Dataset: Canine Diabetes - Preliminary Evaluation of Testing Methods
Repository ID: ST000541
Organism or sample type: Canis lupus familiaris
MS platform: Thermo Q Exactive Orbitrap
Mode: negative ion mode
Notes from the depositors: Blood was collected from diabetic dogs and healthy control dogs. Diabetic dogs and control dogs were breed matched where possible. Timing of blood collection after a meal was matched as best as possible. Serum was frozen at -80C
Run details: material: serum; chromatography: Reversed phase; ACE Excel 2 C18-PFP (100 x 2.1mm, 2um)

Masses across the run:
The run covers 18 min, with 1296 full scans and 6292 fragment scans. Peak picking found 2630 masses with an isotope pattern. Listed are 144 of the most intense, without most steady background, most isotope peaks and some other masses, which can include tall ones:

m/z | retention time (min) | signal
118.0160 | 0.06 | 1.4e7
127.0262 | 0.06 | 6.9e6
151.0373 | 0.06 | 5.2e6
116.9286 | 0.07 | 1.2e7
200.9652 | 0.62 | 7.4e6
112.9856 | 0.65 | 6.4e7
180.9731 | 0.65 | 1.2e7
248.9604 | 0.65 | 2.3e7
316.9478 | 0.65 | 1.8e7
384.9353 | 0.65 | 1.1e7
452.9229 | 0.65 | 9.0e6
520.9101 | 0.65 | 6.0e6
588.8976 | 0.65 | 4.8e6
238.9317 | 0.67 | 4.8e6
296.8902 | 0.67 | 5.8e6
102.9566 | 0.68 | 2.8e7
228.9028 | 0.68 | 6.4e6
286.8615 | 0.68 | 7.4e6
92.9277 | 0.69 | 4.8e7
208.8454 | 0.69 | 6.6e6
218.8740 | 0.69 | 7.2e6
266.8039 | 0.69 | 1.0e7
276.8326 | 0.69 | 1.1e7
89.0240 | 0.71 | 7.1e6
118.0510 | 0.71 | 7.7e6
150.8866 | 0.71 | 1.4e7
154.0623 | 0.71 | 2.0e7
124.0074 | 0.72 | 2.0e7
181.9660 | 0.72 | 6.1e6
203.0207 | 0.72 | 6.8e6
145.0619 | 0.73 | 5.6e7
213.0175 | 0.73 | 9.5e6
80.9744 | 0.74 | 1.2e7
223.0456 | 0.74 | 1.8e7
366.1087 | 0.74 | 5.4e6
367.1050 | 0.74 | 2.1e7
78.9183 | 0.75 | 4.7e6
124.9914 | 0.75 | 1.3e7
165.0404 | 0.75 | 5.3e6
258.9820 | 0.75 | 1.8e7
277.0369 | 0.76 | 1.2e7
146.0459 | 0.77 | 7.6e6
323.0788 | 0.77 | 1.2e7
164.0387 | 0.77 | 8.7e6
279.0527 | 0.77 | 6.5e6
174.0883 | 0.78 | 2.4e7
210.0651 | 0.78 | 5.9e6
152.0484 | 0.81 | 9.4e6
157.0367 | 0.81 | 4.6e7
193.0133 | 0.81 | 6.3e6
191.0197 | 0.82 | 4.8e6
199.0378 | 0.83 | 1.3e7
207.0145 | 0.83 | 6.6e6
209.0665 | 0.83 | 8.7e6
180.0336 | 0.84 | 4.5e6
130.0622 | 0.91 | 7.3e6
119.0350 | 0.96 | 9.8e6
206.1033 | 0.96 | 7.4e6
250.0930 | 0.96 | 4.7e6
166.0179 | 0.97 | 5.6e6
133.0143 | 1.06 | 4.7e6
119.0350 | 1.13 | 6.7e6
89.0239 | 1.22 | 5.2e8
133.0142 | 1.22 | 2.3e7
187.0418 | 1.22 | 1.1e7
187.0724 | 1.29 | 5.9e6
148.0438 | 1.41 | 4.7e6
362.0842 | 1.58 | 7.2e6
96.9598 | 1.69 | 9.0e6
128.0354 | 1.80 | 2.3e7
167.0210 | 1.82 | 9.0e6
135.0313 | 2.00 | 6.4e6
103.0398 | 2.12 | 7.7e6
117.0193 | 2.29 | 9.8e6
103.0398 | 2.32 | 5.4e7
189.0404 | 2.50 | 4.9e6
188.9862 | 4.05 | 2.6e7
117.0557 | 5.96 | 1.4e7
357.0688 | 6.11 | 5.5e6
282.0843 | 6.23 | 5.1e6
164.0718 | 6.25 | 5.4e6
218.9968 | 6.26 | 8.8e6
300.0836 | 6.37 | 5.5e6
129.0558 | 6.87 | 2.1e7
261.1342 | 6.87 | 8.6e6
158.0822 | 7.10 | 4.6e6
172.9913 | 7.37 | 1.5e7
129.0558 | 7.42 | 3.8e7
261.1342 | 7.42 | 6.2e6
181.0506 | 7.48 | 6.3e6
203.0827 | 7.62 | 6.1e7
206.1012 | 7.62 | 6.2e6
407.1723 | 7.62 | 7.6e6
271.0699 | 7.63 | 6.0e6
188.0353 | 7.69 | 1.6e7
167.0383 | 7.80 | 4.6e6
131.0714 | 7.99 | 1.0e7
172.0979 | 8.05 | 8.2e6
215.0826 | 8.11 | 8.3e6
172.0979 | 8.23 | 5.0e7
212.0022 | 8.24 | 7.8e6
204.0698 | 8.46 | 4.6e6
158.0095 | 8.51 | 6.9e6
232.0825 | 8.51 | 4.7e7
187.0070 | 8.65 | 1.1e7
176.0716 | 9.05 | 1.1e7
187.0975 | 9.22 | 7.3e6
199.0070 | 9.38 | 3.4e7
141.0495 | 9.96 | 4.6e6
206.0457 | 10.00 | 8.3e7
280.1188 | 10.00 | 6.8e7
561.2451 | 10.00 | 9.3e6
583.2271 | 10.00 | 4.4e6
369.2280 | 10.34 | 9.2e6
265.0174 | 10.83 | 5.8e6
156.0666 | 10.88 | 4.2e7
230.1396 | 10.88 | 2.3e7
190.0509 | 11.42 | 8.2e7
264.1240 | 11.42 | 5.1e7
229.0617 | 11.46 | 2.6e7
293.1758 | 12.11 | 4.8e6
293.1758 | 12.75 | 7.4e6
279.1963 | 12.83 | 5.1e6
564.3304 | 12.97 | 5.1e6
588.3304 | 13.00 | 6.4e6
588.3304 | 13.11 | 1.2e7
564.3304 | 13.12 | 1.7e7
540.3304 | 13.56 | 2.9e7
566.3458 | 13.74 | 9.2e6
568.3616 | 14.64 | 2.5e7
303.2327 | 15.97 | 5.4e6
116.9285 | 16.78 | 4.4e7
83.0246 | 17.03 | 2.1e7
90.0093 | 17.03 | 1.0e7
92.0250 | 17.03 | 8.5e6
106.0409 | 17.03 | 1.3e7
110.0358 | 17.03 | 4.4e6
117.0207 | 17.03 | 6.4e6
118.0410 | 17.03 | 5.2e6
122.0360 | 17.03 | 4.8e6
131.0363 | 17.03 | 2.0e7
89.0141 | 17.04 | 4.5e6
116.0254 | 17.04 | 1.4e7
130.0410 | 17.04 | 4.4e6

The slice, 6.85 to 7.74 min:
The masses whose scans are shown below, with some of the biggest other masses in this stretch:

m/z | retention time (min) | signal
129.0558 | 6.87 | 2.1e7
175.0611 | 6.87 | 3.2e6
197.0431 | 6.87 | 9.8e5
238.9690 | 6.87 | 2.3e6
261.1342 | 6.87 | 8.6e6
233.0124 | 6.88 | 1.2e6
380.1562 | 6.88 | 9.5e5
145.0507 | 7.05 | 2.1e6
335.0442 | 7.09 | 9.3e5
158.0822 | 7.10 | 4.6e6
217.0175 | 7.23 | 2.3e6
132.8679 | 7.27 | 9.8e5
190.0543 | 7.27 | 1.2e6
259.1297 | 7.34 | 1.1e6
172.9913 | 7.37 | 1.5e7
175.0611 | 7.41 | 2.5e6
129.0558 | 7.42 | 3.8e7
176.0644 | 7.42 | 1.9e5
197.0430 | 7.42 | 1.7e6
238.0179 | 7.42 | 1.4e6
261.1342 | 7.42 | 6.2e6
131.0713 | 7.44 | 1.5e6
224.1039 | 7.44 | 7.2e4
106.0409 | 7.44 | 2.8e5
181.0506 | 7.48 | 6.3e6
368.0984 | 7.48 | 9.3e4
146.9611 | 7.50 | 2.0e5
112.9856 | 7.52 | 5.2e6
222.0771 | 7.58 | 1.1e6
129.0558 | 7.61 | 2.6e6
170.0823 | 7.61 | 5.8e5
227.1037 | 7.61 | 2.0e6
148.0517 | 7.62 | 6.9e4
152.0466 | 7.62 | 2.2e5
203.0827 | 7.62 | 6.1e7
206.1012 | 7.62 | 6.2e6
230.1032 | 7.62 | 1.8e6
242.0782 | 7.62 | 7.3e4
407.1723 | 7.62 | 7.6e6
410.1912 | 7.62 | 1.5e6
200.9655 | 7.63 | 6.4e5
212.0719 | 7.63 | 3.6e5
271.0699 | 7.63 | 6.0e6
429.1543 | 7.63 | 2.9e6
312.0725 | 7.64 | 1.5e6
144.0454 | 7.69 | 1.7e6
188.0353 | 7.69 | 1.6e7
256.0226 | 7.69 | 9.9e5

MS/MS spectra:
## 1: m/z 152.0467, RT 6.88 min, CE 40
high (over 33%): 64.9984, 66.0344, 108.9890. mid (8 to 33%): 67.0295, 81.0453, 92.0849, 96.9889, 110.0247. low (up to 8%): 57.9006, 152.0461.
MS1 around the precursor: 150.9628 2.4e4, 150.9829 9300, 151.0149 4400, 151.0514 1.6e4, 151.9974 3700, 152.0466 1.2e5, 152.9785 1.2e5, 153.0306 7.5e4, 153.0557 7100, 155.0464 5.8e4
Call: Best ion formula, uncertain: C6H6N3O2-. Much of the strong signal is not assigned to this ion.

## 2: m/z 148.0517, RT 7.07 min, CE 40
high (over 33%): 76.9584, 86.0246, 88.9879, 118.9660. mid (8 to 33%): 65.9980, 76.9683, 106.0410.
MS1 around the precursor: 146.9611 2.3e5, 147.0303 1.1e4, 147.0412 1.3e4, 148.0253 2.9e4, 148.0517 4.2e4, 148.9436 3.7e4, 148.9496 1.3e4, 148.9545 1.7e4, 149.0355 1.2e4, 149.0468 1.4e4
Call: Precursor loses C2H2O to 106.0410.

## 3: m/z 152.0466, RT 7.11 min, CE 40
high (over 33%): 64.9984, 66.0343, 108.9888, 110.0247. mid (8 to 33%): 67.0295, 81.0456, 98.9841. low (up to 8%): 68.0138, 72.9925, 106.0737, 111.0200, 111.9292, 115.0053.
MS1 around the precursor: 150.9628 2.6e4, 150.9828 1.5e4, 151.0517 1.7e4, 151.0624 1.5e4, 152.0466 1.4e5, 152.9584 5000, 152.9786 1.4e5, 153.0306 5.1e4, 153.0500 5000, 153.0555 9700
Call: Best ion formula, uncertain: C6H6N3O2-. Much of the strong signal is not assigned to this ion.

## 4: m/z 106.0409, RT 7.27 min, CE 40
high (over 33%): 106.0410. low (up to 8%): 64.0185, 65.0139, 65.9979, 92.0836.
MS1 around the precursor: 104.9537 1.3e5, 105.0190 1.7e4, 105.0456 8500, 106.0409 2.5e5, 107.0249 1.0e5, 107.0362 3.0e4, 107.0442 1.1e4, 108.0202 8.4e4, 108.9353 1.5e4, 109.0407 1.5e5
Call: Best ion formula, uncertain: C5H4N3-. Estimated probability 0.53.
Peak formulas, by exact mass: 64.0185 C4H2N- (CH2N2 lost); 65.0139 C3HN2- (C2H3N lost); 106.0410 precursor

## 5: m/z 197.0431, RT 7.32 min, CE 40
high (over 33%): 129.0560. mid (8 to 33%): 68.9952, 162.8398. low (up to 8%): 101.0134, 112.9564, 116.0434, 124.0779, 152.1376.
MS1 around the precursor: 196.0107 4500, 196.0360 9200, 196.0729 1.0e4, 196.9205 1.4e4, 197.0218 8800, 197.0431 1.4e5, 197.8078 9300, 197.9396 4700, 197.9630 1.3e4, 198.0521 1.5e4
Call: Best ion formula, uncertain: C7H10NaO5-. This ion alone may not settle the call. Estimated probability 0.82.
Peak formulas, by exact mass: 68.9952 CH2NaO2- (C6H8O3 lost); 129.0560 C6H9O3- (CHNaO2 lost)

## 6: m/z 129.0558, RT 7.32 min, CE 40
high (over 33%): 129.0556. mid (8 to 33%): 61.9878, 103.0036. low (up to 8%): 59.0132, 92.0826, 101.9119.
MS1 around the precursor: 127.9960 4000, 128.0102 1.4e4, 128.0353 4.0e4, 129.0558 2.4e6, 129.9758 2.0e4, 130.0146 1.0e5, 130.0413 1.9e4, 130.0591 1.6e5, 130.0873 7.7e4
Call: The ion is C6H9O3-. This scan alone may not settle the call.

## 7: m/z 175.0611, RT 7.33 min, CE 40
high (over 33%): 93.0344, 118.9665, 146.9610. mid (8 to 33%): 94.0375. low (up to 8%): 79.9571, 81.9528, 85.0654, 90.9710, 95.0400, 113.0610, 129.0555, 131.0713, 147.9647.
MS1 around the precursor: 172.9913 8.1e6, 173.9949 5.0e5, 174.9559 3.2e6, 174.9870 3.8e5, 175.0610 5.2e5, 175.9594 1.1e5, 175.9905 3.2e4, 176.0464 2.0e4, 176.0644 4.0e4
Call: Comes out with scan 6, and the two masses fit one molecule, C6H10O3, as [M-H]- there and [M+HCOO]- here. So this ion is probably C7H11O5-.

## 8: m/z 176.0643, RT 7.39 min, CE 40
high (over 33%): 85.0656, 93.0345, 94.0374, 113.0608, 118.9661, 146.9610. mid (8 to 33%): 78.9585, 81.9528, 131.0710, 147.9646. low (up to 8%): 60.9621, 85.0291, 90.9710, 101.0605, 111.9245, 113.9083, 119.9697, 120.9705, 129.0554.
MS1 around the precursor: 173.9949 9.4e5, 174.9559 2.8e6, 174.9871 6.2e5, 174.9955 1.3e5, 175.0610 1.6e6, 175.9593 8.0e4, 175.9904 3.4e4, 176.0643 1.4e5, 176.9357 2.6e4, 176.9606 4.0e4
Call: The ion is C7H11O5-. What was isolated is the M+1 isotope of that ion.

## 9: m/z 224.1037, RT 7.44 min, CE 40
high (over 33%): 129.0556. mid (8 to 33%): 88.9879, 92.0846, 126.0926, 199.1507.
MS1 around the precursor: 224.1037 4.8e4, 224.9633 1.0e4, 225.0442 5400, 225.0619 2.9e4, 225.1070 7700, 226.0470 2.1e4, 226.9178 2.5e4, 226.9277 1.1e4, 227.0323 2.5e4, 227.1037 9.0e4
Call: Tentative formulas, best first: C10H14N3O3-, score 0.54. The first would be C10H15N3O3 as [M-H]-. Assuming C10H14N3O3-: fragments: 129.0556 C6H9O3-, 126.0926 C7H12NO-.

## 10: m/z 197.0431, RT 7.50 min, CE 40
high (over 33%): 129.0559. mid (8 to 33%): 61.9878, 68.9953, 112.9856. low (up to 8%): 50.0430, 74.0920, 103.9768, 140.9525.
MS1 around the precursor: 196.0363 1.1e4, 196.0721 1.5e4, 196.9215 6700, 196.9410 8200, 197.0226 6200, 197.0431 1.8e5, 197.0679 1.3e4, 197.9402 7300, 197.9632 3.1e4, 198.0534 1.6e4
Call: Comes out with scan 6, and together they fit one molecule, C6H10O3, as [M-H]- there and [M-H+HCOONa]- here. That would make the ion C7H10NaO5-.
Peak formulas, by exact mass: 68.9953 CH2NaO2- (C6H8O3 lost); 112.9856 C2H2NaO4- (C5H8O lost); 129.0559 C6H9O3- (CHNaO2 lost)

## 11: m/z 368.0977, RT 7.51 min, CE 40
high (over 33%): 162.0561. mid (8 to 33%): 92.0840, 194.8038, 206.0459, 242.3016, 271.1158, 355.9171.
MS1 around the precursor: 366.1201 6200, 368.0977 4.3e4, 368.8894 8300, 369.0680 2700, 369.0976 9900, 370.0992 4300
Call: Precursor loses C6H10O5 to 206.0459. Tentative formulas, best first: C16H18NO9-, score 0.22.

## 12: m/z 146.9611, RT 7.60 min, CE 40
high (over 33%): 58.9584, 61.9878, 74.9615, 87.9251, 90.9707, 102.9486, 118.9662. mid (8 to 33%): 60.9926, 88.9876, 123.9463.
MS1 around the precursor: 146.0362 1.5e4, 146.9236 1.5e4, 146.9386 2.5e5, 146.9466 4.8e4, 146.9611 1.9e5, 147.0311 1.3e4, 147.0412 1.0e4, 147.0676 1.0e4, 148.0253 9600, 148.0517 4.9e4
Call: Reads as inorganic or metal-containing ion. Estimated probability 0.80. The spectrum may be mixed.

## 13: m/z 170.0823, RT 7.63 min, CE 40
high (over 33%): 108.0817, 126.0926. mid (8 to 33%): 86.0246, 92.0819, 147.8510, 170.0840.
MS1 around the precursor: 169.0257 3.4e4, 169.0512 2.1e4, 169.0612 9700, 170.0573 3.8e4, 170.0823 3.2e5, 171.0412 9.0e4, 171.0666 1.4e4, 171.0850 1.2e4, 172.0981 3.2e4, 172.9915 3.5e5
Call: Ion C8H12NO3-, likely [M-H]- of C8H13NO3; structure open. Estimated probability 0.73.
Chance of each structure for C8H13NO3 [M-H]-: 2-hexenoylglycine, CCCC=CC(=O)C(N)C(=O)O: 0.10; O=C(O)C1C(O)CN2CCCC12 (in silico): 0.06; other: 0.84
Peak formulas, by exact mass: 86.0246 C3H4NO2- (C5H8O lost); 108.0817 C7H10N- (CH2O3 lost); 126.0926 C7H12NO- (CO2 lost); 170.0840 precursor

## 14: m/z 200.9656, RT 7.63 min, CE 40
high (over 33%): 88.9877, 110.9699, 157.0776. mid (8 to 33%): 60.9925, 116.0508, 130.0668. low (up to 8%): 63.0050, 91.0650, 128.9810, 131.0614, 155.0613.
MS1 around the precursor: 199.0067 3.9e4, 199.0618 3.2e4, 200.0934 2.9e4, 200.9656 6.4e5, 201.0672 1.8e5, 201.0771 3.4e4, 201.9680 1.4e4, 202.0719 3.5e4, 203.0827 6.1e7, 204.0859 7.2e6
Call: Reads as inorganic or metal-containing ion. This scan alone may not settle the call. Estimated probability 0.78.

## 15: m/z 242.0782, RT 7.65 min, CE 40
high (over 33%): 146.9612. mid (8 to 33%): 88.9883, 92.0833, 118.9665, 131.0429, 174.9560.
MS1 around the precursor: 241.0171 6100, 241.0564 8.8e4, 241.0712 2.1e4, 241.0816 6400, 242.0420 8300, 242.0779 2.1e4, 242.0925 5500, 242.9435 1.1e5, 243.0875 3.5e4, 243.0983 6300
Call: Best ion formula, uncertain: C9H12N3O5-. This spectrum alone may not be enough to confirm it. Much of the strong signal is not assigned to this ion.

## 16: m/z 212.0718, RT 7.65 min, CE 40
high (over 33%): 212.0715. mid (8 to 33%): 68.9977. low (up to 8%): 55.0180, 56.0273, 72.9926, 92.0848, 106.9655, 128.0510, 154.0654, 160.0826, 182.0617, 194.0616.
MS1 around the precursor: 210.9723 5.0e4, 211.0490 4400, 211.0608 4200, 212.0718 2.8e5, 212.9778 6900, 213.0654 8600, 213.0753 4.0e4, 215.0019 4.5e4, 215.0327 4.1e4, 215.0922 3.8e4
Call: Best ion formula, uncertain: C13H10NO2-. Estimated probability 0.80.
Peak formulas, by exact mass: 55.0180 C3H3O- (C10H7NO lost); 68.9977 C3HO2- (C10H9N lost); 128.0510 C9H6N- (C4H4O2 lost); 154.0654 C11H8N- (C2H2O2 lost); 182.0617 C12H8NO- (CH2O lost); 194.0616 C13H8NO- (H2O lost); 212.0715 precursor

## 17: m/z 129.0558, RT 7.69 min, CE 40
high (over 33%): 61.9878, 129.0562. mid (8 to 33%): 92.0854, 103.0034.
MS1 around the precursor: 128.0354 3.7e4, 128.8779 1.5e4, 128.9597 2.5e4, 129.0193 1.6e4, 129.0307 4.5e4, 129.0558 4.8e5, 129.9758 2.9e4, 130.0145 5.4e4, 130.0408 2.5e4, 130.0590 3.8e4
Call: Best ion formula, uncertain: C6H9O3-. Much of the strong signal is not assigned to this ion.

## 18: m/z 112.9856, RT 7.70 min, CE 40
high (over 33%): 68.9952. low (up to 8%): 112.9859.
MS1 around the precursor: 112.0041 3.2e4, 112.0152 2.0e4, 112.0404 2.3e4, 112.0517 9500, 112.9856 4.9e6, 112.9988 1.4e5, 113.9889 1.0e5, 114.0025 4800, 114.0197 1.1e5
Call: Likely Trifluoroacetic acid, O=C(O)C(F)(F)F (C2HF3O2, [M-H]-). This scan alone may not settle the call. Estimated probability 0.76.
Chance of each structure for C2HF3O2 [M-H]-: Trifluoroacetic acid, O=C(O)C(F)(F)F: 0.76; other: 0.24
Peak formulas, by exact mass: 68.9952 CF3- (CO2 lost); 112.9859 precursor

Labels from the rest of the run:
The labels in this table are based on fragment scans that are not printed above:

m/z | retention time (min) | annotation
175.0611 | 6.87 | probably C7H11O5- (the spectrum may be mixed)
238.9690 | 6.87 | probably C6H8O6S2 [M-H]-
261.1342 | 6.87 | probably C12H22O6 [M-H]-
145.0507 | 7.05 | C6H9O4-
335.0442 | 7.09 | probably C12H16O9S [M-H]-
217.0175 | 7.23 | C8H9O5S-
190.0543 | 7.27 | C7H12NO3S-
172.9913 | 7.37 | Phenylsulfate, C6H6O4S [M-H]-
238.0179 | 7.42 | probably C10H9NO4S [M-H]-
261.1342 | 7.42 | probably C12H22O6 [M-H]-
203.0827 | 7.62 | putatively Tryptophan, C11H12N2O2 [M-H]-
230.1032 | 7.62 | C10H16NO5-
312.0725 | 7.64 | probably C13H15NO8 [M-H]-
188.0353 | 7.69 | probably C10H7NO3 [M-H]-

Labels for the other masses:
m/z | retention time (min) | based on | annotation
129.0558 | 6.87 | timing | probably [M-H]- of the molecule that gives 175.0611 (C6H10O3)
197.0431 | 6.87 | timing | probably [M-H+HCOONa]- of the molecule that gives 175.0611 (C6H10O3)
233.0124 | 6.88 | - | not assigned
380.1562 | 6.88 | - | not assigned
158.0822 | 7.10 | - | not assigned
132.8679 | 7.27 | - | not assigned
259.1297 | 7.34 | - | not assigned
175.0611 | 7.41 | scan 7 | probably C7H11O5- (the spectrum may be mixed), which with 129.0558 and 197.0430 fits [M+HCOO]- of C6H10O3
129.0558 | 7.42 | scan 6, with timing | probably [M-H]- of the molecule that gives 175.0611 (C6H10O3)
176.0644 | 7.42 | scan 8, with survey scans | probably an isotope peak of 175.0611
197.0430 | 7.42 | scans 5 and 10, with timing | probably [M-H+HCOONa]- of the molecule that gives 175.0611 (C6H10O3)
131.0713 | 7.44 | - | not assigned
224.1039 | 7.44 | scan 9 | not assigned
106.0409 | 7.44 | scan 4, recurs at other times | tentatively C5H4N3- (perhaps background, or a peak's tail)
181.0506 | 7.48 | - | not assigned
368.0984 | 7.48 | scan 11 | not assigned
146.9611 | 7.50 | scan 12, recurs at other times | probably an inorganic or metal-containing ion (perhaps background, or a peak's tail)
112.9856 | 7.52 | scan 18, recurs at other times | likely Trifluoroacetic acid, C2HF3O2 [M-H]-, usually a lab contaminant (perhaps background, or a peak's tail)
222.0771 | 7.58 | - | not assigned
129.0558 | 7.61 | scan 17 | tentatively C6H9O3- (the spectrum may be mixed)
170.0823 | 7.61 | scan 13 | probably C8H13NO3 [M-H]-
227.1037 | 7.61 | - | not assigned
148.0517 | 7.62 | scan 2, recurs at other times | not assigned (perhaps background, or a peak's tail)
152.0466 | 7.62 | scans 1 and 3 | tentatively C6H6N3O2- (the spectrum may be mixed)
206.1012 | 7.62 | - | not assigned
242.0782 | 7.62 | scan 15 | tentatively C9H12N3O5- (the spectrum may be mixed)
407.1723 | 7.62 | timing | probably [2M-H]- of the molecule that gives 203.0827 (putatively Tryptophan)
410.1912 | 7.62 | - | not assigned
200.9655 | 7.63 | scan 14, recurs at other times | probably an inorganic or metal-containing ion (perhaps background, or a peak's tail)
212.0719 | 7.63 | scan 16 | tentatively C13H10NO2-
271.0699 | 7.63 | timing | probably [M-H+HCOONa]- of the molecule that gives 203.0827 (putatively Tryptophan)
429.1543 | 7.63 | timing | probably [2M+Na-2H]- of the molecule that gives 203.0827 (putatively Tryptophan)
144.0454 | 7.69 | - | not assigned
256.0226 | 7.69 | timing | probably [M-H+HCOONa]- of the molecule that gives 188.0353 (C10H7NO3)

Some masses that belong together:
- At 6.87 min, 3 masses probably come from one molecule, C6H10O3: 175.0611 [M+HCOO]-, 129.0558 [M-H]- and 197.0431 [M-H+HCOONa]-.
- At 7.41 min, 3 masses probably come from one molecule, C6H10O3: 175.0611 [M+HCOO]-, 129.0558 [M-H]- and 197.0430 [M-H+HCOONa]-.
- At 7.62 min, 4 masses probably come from one molecule, putatively Tryptophan (C11H12N2O2): 203.0827 [M-H]-, 271.0699 [M-H+HCOONa]-, 407.1723 [2M-H]- and 429.1543 [2M+Na-2H]-.
- At 7.69 min, 2 masses probably come from one molecule, C10H7NO3: 188.0353 [M-H]- and 256.0226 [M-H+HCOONa]-.